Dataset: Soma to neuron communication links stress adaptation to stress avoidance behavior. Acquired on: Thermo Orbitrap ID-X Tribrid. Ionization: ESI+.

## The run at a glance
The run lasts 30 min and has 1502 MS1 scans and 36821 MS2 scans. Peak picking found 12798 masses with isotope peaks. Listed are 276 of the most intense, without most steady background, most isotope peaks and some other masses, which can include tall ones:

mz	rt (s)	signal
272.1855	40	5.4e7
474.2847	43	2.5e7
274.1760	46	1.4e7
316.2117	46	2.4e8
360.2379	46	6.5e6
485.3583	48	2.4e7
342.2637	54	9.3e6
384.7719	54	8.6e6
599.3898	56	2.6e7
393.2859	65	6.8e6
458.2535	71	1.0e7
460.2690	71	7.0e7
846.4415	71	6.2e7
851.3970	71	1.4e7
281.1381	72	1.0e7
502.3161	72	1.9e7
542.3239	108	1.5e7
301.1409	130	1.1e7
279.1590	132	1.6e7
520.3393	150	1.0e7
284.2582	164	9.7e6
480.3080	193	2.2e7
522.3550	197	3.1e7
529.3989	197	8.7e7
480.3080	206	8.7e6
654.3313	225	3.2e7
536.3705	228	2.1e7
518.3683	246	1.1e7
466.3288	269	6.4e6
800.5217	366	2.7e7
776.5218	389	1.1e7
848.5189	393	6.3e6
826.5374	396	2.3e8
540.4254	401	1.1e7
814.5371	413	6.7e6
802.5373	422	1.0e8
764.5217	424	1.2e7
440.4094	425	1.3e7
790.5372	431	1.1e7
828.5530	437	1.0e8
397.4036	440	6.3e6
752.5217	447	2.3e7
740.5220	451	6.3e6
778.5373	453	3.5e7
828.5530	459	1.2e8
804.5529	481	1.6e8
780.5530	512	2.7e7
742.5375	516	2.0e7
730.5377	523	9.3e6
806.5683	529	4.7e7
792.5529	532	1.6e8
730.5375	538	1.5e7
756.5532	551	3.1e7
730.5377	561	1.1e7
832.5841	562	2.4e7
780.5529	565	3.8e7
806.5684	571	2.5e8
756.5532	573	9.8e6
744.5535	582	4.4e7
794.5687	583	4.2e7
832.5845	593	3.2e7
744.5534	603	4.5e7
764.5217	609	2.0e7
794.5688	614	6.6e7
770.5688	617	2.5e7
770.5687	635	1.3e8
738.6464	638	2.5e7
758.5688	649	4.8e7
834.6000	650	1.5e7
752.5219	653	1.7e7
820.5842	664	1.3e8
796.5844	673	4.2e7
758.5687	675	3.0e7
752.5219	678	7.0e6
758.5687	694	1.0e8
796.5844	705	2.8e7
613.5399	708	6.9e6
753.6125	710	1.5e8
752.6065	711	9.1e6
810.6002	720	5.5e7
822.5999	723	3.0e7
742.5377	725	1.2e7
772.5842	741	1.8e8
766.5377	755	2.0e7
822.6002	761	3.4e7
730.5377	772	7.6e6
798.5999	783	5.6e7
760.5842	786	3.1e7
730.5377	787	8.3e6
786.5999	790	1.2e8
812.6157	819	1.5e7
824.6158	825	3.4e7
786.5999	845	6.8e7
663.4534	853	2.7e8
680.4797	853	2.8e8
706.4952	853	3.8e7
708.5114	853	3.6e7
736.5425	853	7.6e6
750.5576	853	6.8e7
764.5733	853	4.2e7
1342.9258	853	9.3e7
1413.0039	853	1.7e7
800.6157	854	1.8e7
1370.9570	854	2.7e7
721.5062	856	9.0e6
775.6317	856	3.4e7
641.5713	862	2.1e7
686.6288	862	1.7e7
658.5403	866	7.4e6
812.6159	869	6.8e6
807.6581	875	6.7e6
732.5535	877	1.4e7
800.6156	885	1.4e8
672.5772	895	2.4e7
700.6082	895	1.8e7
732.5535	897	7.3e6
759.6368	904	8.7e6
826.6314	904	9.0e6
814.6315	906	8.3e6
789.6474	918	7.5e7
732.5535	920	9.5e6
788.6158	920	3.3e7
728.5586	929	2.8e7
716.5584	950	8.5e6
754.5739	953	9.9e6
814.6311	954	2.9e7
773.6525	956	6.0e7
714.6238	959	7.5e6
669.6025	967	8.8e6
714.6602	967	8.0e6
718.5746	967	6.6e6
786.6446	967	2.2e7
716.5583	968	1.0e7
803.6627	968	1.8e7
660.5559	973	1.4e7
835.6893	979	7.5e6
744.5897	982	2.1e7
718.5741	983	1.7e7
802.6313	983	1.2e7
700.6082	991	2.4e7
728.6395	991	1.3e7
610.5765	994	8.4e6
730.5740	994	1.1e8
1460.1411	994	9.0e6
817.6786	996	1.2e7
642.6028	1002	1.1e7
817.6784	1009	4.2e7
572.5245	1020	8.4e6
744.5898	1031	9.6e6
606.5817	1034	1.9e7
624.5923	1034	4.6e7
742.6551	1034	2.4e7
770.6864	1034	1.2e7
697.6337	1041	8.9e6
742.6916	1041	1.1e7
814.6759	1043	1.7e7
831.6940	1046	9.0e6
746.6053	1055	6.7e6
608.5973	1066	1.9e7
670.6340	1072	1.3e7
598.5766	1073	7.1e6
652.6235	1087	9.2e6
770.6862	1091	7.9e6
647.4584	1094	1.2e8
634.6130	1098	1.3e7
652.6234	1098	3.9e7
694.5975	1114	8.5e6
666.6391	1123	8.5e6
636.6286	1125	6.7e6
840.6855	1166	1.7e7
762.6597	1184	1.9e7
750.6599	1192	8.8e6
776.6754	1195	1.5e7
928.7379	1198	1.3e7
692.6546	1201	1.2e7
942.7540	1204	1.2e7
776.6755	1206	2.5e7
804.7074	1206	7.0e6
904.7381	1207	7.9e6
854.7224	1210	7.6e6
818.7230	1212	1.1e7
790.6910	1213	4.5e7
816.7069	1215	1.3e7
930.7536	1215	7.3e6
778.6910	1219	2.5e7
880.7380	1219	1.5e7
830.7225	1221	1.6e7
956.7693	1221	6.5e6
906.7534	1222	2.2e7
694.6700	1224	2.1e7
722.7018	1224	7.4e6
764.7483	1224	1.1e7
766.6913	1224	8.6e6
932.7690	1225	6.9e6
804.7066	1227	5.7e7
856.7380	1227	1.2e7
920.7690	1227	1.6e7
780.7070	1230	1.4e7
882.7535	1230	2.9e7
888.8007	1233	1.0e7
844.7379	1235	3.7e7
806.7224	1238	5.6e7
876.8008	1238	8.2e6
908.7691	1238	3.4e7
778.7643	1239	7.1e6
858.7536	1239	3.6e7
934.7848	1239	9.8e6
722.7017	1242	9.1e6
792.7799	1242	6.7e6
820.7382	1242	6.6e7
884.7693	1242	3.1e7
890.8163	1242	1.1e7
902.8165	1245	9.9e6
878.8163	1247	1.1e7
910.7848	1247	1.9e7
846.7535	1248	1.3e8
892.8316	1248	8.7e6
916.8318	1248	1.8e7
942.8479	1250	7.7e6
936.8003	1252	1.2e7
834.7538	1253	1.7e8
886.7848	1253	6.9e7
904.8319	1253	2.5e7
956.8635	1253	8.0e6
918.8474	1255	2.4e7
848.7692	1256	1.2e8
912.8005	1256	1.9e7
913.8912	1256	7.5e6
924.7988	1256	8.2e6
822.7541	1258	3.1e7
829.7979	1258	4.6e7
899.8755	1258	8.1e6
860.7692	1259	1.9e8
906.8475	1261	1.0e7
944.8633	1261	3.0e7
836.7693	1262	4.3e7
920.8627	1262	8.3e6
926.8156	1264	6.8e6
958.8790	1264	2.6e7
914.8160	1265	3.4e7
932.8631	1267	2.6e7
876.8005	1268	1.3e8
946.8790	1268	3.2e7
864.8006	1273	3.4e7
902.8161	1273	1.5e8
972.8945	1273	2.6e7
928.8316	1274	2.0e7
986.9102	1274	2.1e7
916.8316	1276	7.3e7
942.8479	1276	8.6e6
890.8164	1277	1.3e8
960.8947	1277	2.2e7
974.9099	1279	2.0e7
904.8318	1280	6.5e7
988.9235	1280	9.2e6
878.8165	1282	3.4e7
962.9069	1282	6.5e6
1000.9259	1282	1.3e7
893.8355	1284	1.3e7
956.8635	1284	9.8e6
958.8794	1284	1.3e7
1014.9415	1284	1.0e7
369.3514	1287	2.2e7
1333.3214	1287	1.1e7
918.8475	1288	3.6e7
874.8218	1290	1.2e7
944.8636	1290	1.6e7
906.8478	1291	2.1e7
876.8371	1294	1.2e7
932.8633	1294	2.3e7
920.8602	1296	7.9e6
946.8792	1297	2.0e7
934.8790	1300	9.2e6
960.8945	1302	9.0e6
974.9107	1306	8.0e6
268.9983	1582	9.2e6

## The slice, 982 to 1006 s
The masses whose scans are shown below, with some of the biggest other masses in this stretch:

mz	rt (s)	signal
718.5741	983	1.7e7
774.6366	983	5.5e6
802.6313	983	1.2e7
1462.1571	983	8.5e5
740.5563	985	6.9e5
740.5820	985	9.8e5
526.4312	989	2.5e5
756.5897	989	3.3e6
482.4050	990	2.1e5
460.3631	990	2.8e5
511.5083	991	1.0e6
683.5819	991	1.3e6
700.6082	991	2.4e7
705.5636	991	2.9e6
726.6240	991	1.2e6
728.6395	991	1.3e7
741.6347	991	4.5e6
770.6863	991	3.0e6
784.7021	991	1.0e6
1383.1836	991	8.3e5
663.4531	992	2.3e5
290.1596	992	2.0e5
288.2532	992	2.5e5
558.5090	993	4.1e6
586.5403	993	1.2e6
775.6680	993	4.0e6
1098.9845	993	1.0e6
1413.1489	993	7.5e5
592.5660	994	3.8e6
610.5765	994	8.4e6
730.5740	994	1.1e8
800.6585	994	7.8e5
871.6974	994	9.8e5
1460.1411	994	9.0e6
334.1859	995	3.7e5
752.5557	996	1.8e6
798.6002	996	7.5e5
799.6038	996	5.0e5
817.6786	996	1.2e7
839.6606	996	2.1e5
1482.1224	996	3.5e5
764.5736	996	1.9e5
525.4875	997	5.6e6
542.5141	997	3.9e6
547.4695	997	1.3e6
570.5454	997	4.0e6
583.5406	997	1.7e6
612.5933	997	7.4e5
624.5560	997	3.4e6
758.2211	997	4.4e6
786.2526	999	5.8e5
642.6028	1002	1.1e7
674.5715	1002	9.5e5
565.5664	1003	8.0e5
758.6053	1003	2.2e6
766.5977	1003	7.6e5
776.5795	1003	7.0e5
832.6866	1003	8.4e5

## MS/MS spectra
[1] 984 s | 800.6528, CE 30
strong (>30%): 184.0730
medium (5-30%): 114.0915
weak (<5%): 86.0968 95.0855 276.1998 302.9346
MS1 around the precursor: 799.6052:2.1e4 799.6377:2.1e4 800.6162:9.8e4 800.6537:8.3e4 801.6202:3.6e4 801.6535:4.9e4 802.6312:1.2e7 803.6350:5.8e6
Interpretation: Likely the lipid PC O-38:2 (C46H90NO7P, [M+H]+). Confidence 0.76. The spectrum may be mixed.
Peak formulas, by exact mass: m/z 184.0730 C5H15NO4P+; m/z 114.0915 C6H12NO+; m/z 95.0855 C7H11+

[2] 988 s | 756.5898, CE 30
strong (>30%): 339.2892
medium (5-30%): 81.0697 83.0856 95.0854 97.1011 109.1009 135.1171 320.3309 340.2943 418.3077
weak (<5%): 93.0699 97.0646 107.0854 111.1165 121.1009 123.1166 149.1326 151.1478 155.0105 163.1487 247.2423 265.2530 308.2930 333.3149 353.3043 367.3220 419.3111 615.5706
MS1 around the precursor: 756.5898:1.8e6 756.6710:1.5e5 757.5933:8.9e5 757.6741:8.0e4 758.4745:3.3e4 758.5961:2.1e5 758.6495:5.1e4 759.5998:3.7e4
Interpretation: Lipid PE O-38:3 (C43H82NO7P, [M+H]+); chains and positions are not fixed. Confidence 0.98.
Peak formulas, by exact mass: m/z 418.3077 C22H45NO4P+; m/z 339.2892 C21H39O3+; m/z 320.3309 C22H42N+; m/z 135.1171 C10H15+; m/z 121.1009 C9H13+; m/z 109.1009 C8H13+; m/z 97.1011 C7H13+; m/z 95.0854 C7H11+; m/z 83.0856 C6H11+; m/z 81.0697 C6H9+

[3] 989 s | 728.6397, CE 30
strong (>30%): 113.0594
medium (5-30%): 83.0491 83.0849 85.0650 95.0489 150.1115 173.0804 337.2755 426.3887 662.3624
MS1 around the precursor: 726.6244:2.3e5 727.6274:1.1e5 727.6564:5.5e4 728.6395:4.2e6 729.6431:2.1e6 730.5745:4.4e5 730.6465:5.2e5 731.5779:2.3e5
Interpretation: C43H86NO7+; most likely C43H82O7 as [M+NH4]+. No structure assigned. Confidence 0.70.
Peak formulas, by exact mass: m/z 337.2755 C24H35N+•; m/z 173.0804 C8H13O4+; m/z 150.1115 C6H16NO3+; m/z 113.0594 C6H9O2+; m/z 95.0489 C6H7O+; m/z 85.0650 C5H9O+; m/z 83.0849 C6H11+; m/z 83.0491 C5H7O+

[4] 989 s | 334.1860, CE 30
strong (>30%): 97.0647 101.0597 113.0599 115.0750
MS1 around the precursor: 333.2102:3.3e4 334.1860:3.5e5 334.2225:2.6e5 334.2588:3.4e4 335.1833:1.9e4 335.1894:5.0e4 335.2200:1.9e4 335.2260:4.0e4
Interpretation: Composition C15H28NO7+; not identified further. Confidence 0.94.
Peak formulas, by exact mass: m/z 115.0750 C6H11O2+; m/z 113.0599 C6H9O2+; m/z 101.0597 C5H9O2+; m/z 97.0647 C6H9O+

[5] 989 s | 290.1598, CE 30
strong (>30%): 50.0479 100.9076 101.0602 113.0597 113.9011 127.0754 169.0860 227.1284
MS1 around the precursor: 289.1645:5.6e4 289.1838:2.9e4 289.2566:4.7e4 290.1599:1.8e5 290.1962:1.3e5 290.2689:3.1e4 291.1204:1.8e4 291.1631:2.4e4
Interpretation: Composition C13H24NO6+; not identified further. Confidence 0.95.
Peak formulas, by exact mass: m/z 169.0860 C9H13O3+; m/z 127.0754 C7H11O2+; m/z 113.0597 C6H9O2+; m/z 101.0602 C5H9O2+

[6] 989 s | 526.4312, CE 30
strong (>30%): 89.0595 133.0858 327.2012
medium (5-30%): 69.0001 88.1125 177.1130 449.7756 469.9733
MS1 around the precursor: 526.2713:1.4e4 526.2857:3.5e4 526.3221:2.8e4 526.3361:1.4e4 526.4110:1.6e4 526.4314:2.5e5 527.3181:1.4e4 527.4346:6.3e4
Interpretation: C27H60NO8+; most likely C27H56O8 as [M+NH4]+. No structure assigned. Confidence 0.96. Class: Organooxygen compounds.
Candidates for C27H56O8 [M+NH4]+, with the chance of each: 19% CCCCCCCCCCCCCOCCOCCOCCOCCOCCOCCOCCO; 10% CCCCCCCCCCCC(C)OCCOCCOCCOCCOCCOCCOCCO (in silico); 71% not listed
Peak formulas, by exact mass: m/z 327.2012 C14H31O8+

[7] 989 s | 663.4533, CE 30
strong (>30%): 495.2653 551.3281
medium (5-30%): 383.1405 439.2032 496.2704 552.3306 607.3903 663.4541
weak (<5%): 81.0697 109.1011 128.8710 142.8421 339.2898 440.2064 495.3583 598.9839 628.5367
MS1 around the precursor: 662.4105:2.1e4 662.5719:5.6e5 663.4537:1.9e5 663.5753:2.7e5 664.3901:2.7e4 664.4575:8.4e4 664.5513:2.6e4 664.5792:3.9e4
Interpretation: [M+H]+ of Tris(2,4-di-tert-butylphenyl)phosphate (C42H63O4P); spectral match. CC(C)(C)c1ccc(OP(=O)(Oc2ccc(C(C)(C)C)cc2C(C)(C)C)Oc2ccc(C(C)(C)C)cc2C(C)(C)C)c(C(C)(C)C)c1. (Organic phosphoric acids and derivatives).
Peak formulas, by exact mass: m/z 663.4541 C42H64O4P+ (precursor); m/z 607.3903 C38H56O4P+; m/z 551.3281 C34H48O4P+; m/z 495.2653 C30H40O4P+; m/z 439.2032 C26H32O4P+; m/z 383.1405 C22H24O4P+

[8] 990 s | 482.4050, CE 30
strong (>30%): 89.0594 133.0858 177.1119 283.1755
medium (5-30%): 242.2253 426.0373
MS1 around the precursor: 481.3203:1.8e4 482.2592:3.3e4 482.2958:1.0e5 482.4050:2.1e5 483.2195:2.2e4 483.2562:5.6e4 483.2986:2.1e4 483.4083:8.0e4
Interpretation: C25H56NO7+; most likely C25H52O7 as [M+NH4]+. No structure assigned. Confidence 0.92. Class: Organooxygen compounds.
Candidates for C25H52O7 [M+NH4]+, with the chance of each: 28% CCCCCCCCCCCCCOCCOCCOCCOCCOCCOCCO; 6% CCCCCCCCCCCC(C)OCCOCCOCCOCCOCCOCCO (in silico); 66% not listed
Peak formulas, by exact mass: m/z 283.1755 C12H27O7+

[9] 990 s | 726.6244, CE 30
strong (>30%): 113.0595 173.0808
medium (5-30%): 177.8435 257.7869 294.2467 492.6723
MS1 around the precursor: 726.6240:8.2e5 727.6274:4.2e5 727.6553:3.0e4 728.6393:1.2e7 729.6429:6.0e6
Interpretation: Candidate ion formulas, none certain: C43H84NO7+, score 0.44. Small ions: 173.0808 C8H13O4+, 113.0595 C6H9O2+.

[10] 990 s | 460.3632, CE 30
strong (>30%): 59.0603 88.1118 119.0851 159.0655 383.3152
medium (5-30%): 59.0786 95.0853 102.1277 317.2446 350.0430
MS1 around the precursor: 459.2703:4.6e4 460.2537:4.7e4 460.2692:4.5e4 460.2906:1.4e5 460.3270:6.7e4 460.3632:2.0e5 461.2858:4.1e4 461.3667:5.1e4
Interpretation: Composition C25H50NO6+; not identified further. Confidence 0.97.
Peak formulas, by exact mass: m/z 383.3152 C23H43O4+; m/z 159.0655 C7H11O4+; m/z 119.0851 C9H11+; m/z 95.0853 C7H11+

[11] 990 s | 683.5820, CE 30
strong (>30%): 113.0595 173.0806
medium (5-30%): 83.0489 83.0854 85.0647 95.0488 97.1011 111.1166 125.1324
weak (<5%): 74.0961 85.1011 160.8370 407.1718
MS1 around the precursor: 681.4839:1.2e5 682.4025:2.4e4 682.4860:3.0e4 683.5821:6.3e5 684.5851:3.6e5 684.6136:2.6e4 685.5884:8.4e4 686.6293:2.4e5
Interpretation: Ion formula probably C41H79O7+. Another ion of the same compound would help confirm this. Confidence 0.84.
Peak formulas, by exact mass: m/z 173.0806 C8H13O4+; m/z 125.1324 C9H17+; m/z 113.0595 C6H9O2+; m/z 111.1166 C8H15+; m/z 97.1011 C7H13+; m/z 95.0488 C6H7O+; m/z 85.1011 C6H13+; m/z 85.0647 C5H9O+; m/z 83.0854 C6H11+; m/z 83.0489 C5H7O+

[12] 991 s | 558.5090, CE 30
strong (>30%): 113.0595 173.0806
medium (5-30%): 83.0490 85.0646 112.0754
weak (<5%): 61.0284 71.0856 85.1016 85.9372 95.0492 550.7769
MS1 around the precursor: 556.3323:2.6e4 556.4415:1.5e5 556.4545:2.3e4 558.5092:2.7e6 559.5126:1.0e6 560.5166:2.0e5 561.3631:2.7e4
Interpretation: Composition C33H68NO5+; not identified further. Confidence 0.97.
Peak formulas, by exact mass: m/z 173.0806 C8H13O4+; m/z 113.0595 C6H9O2+; m/z 85.0646 C5H9O+; m/z 83.0490 C5H7O+

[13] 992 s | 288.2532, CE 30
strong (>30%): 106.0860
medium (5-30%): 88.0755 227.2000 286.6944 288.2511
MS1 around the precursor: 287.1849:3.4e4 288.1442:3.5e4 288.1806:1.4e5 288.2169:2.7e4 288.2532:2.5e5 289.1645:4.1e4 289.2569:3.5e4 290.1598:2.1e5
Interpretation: Lauryl diethanolamide, CCCCCCCCCCCC(=O)N(CCO)CCO or a close isomer (C16H33NO3, [M+H]+). Confidence 0.99. Class: Fatty Acyls.
Candidates for C16H33NO3 [M+H]+, with the chance of each: 16% Lauryl diethanolamide, CCCCCCCCCCCC(=O)N(CCO)CCO; 84% not listed
Peak formulas, by exact mass: m/z 288.2511 C16H34NO3+ (precursor); m/z 227.2000 C14H27O2+; m/z 106.0860 C4H12NO2+; m/z 88.0755 C4H10NO+

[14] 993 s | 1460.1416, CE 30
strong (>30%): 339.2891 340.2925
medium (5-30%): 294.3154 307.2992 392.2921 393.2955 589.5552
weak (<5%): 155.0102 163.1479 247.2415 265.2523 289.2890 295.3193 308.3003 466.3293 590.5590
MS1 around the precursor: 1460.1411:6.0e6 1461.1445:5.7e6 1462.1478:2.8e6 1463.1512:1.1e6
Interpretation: Likely the lipid PE O-36:2 (C41H80NO7P, [2M+H]+). Another ion of the same compound would help confirm this. Confidence 0.86.
Peak formulas, by exact mass: m/z 392.2921 C20H43NO4P+; m/z 339.2891 C21H39O3+; m/z 307.2992 C21H39O+; m/z 294.3154 C20H40N+

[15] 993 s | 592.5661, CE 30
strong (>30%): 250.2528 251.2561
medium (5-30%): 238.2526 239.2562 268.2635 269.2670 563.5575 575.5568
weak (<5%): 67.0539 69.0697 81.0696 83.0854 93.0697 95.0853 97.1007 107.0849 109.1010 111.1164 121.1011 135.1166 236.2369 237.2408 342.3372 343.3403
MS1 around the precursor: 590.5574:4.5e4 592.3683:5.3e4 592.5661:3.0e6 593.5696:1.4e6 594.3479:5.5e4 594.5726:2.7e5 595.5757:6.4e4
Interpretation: C38H74NO3+; most likely C38H73NO3 as [M+H]+. No structure assigned. Confidence 0.96. Class: Sphingolipids.
Peak formulas, by exact mass: m/z 268.2635 C17H34NO+; m/z 250.2528 C17H32N+; m/z 238.2526 C16H32N+

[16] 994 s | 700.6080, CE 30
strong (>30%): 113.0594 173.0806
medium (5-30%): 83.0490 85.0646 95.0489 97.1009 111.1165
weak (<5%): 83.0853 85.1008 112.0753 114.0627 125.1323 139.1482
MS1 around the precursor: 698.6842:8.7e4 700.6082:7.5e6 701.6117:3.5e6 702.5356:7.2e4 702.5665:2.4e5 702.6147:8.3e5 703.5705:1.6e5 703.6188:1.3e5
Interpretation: Comes out with scan 11, and the two masses fit one molecule, C41H78O7, as [M+H]+ there and [M+NH4]+ here. So this ion is probably C41H82NO7+.
Peak formulas, by exact mass: m/z 173.0806 C8H13O4+; m/z 125.1323 C9H17+; m/z 113.0594 C6H9O2+; m/z 111.1165 C8H15+; m/z 97.1009 C7H13+; m/z 95.0489 C6H7O+; m/z 85.0646 C5H9O+; m/z 83.0490 C5H7O+

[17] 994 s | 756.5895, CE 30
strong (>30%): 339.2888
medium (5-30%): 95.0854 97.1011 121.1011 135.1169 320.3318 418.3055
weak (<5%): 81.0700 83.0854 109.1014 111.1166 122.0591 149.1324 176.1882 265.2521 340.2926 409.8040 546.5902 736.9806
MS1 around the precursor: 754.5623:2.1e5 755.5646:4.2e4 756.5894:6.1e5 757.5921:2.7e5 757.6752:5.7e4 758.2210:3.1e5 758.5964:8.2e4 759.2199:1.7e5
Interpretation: Composition C43H83NO7P+; not identified further. Confidence 0.99. Class: Glycerophospholipids.
Peak formulas, by exact mass: m/z 339.2888 C21H39O3+; m/z 265.2521 C18H33O+; m/z 149.1324 C11H17+; m/z 135.1169 C10H15+; m/z 122.0591 C7H8NO+; m/z 121.1011 C9H13+; m/z 111.1166 C8H15+; m/z 109.1014 C8H13+; m/z 97.1011 C7H13+; m/z 95.0854 C7H11+; m/z 83.0854 C6H11+; m/z 81.0700 C6H9+

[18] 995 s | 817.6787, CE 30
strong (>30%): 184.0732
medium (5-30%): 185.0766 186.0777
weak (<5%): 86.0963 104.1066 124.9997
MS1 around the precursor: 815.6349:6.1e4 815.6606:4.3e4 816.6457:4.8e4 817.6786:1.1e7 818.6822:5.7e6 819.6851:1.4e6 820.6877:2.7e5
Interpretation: Ion formula probably C46H94N2O7P+. Another ion of the same compound would help confirm this. Confidence 0.90.
Peak formulas, by exact mass: m/z 184.0732 C5H15NO4P+

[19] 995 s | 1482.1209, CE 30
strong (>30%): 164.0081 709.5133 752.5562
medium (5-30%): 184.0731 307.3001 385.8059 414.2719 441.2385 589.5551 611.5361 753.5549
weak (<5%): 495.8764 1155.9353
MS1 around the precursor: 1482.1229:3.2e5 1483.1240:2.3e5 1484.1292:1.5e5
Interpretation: Comes out with scan 14, and together they fit one molecule, C41H80NO7P, as [2M+H]+ there and [2M+Na]+ here. That would make the ion C82H160N2NaO14P2+.

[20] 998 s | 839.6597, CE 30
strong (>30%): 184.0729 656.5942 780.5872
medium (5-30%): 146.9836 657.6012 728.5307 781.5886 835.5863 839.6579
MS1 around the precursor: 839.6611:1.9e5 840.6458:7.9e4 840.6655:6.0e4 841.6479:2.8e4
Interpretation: Likely the lipid SM 41:1;O3 (C46H93N2O7P, [M+Na]+). Confidence 0.78.
Peak formulas, by exact mass: m/z 839.6579 C46H93N2NaO7P+ (precursor); m/z 780.5872 C43H84NNaO7P+; m/z 656.5942 C41H79NNaO3+; m/z 146.9836 C4H4O4P+

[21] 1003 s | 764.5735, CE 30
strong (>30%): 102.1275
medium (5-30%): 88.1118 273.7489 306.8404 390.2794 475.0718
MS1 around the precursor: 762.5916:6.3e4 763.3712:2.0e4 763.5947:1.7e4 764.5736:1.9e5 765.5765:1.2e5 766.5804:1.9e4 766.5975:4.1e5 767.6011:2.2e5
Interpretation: Small ions: 102.1275 C6H16N+, 88.1118 C5H14N+.

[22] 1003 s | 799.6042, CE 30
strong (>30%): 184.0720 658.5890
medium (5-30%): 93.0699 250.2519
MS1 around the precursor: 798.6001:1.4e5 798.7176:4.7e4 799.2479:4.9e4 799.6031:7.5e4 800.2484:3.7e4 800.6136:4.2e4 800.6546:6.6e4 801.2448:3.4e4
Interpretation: Composition C45H85NO8P+; not identified further. Confidence 0.96. Class: Glycerophospholipids. What was isolated is the M+1 isotope of that ion. The spectrum may be mixed.

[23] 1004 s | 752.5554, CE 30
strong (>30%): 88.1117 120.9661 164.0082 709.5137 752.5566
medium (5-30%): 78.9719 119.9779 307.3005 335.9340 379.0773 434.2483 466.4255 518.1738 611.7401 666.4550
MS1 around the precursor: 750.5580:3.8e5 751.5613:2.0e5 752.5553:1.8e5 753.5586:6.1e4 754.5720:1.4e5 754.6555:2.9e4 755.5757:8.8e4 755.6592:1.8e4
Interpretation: Ion formula probably C41H80NNaO7P+. Confidence 0.68. Class: Glycerophospholipids.
Peak formulas, by exact mass: m/z 752.5566 C41H80NNaO7P+ (precursor); m/z 709.5137 C39H75NaO7P+; m/z 466.4255 C29H56NO3+; m/z 164.0082 C2H8NNaO4P+; m/z 88.1117 C5H14N+

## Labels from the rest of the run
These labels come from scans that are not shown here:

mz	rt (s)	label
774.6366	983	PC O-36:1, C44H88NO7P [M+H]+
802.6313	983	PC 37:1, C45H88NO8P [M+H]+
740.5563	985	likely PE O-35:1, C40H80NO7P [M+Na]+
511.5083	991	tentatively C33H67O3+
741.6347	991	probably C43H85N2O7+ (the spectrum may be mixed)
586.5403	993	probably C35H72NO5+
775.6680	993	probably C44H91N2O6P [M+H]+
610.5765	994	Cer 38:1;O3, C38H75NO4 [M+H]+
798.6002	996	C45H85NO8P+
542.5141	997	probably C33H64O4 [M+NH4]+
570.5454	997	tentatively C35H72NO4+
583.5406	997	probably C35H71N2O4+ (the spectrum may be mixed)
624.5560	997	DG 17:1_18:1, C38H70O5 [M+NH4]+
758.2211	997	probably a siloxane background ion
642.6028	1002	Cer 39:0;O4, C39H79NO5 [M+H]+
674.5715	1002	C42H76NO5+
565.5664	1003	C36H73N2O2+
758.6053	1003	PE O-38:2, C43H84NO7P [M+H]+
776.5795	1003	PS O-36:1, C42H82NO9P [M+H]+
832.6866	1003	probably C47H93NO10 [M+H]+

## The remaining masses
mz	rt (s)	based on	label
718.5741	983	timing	probably [M+H]+ of the molecule that gives 740.5563 (likely PE O-35:1)
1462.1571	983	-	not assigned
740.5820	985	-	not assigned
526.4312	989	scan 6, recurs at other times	probably C27H56O8 [M+NH4]+ (perhaps background, or a peak's tail)
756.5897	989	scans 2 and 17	PE O-38:3, C43H82NO7P [M+H]+
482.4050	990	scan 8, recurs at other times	probably C25H52O7 [M+NH4]+ (perhaps background, or a peak's tail)
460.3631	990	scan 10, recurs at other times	C25H50NO6+ (perhaps background, or a peak's tail)
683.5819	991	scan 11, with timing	probably [M+H]+ of the molecule that gives 700.6082 (C41H78O7)
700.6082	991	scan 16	C41H82NO7+, which with 683.5819, 705.5636 and 1383.1836 fits [M+NH4]+ of C41H78O7
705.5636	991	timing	probably [M+Na]+ of the molecule that gives 700.6082 (C41H78O7)
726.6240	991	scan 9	not assigned
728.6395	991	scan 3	probably C43H82O7 [M+NH4]+
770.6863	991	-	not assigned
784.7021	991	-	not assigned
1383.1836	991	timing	probably [2M+NH4]+ of the molecule that gives 700.6082 (C41H78O7)
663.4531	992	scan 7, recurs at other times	putatively Tris(2,4-di-tert-butylphenyl)phosphate, C42H63O4P [M+H]+, usually a lab contaminant (perhaps background, or a peak's tail)
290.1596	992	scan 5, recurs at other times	C13H24NO6+ (perhaps background, or a peak's tail)
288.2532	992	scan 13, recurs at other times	Lauryl diethanolamide or an isomer, C16H33NO3 [M+H]+, usually a lab contaminant (perhaps background, or a peak's tail)
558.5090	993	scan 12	C33H68NO5+
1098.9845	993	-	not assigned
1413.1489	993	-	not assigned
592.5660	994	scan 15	probably C38H73NO3 [M+H]+
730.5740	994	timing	probably [M+H]+ of the molecule that gives 1460.1411 (likely PE O-36:2)
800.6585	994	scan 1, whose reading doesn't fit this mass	not assigned
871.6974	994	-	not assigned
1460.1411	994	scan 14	likely PE O-36:2, C41H80NO7P [2M+H]+
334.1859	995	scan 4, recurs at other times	C15H28NO7+ (perhaps background, or a peak's tail)
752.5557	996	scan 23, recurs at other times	tentatively C41H80NNaO7P+ (perhaps background, or a peak's tail)
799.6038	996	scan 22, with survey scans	probably an isotope peak of 798.6002
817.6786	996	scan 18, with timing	probably [M+H]+ of the molecule that gives 839.6606 (likely SM 41:1;O3)
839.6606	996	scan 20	likely SM 41:1;O3, C46H93N2O7P [M+Na]+
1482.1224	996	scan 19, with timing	probably [2M+Na]+ of the molecule that gives 1460.1411 (likely PE O-36:2)
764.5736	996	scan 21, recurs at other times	not assigned (perhaps background, or a peak's tail)
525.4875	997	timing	probably [M+H]+ of the molecule that gives 542.5141 (C33H64O4)
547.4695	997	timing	probably [M+Na]+ of the molecule that gives 542.5141 (C33H64O4)
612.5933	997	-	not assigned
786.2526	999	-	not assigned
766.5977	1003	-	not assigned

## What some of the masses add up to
- At 985 s, 2 masses probably come from one molecule, likely PE O-35:1 (C40H80NO7P): 740.5563 [M+Na]+ and 718.5741 [M+H]+.
- At 991 s, 4 masses probably come from one molecule, C41H78O7: 700.6082 [M+NH4]+, 683.5819 [M+H]+, 705.5636 [M+Na]+ and 1383.1836 [2M+NH4]+.
- At 994 s, 3 masses probably come from one molecule, likely PE O-36:2 (C41H80NO7P): 1460.1411 [2M+H]+, 730.5740 [M+H]+ and 1482.1224 [2M+Na]+.
- At 996 s, 2 masses probably come from one molecule, likely SM 41:1;O3 (C46H93N2O7P): 839.6606 [M+Na]+ and 817.6786 [M+H]+.
- At 997 s, 3 masses probably come from one molecule, C33H64O4: 542.5141 [M+NH4]+, 525.4875 [M+H]+ and 547.4695 [M+Na]+.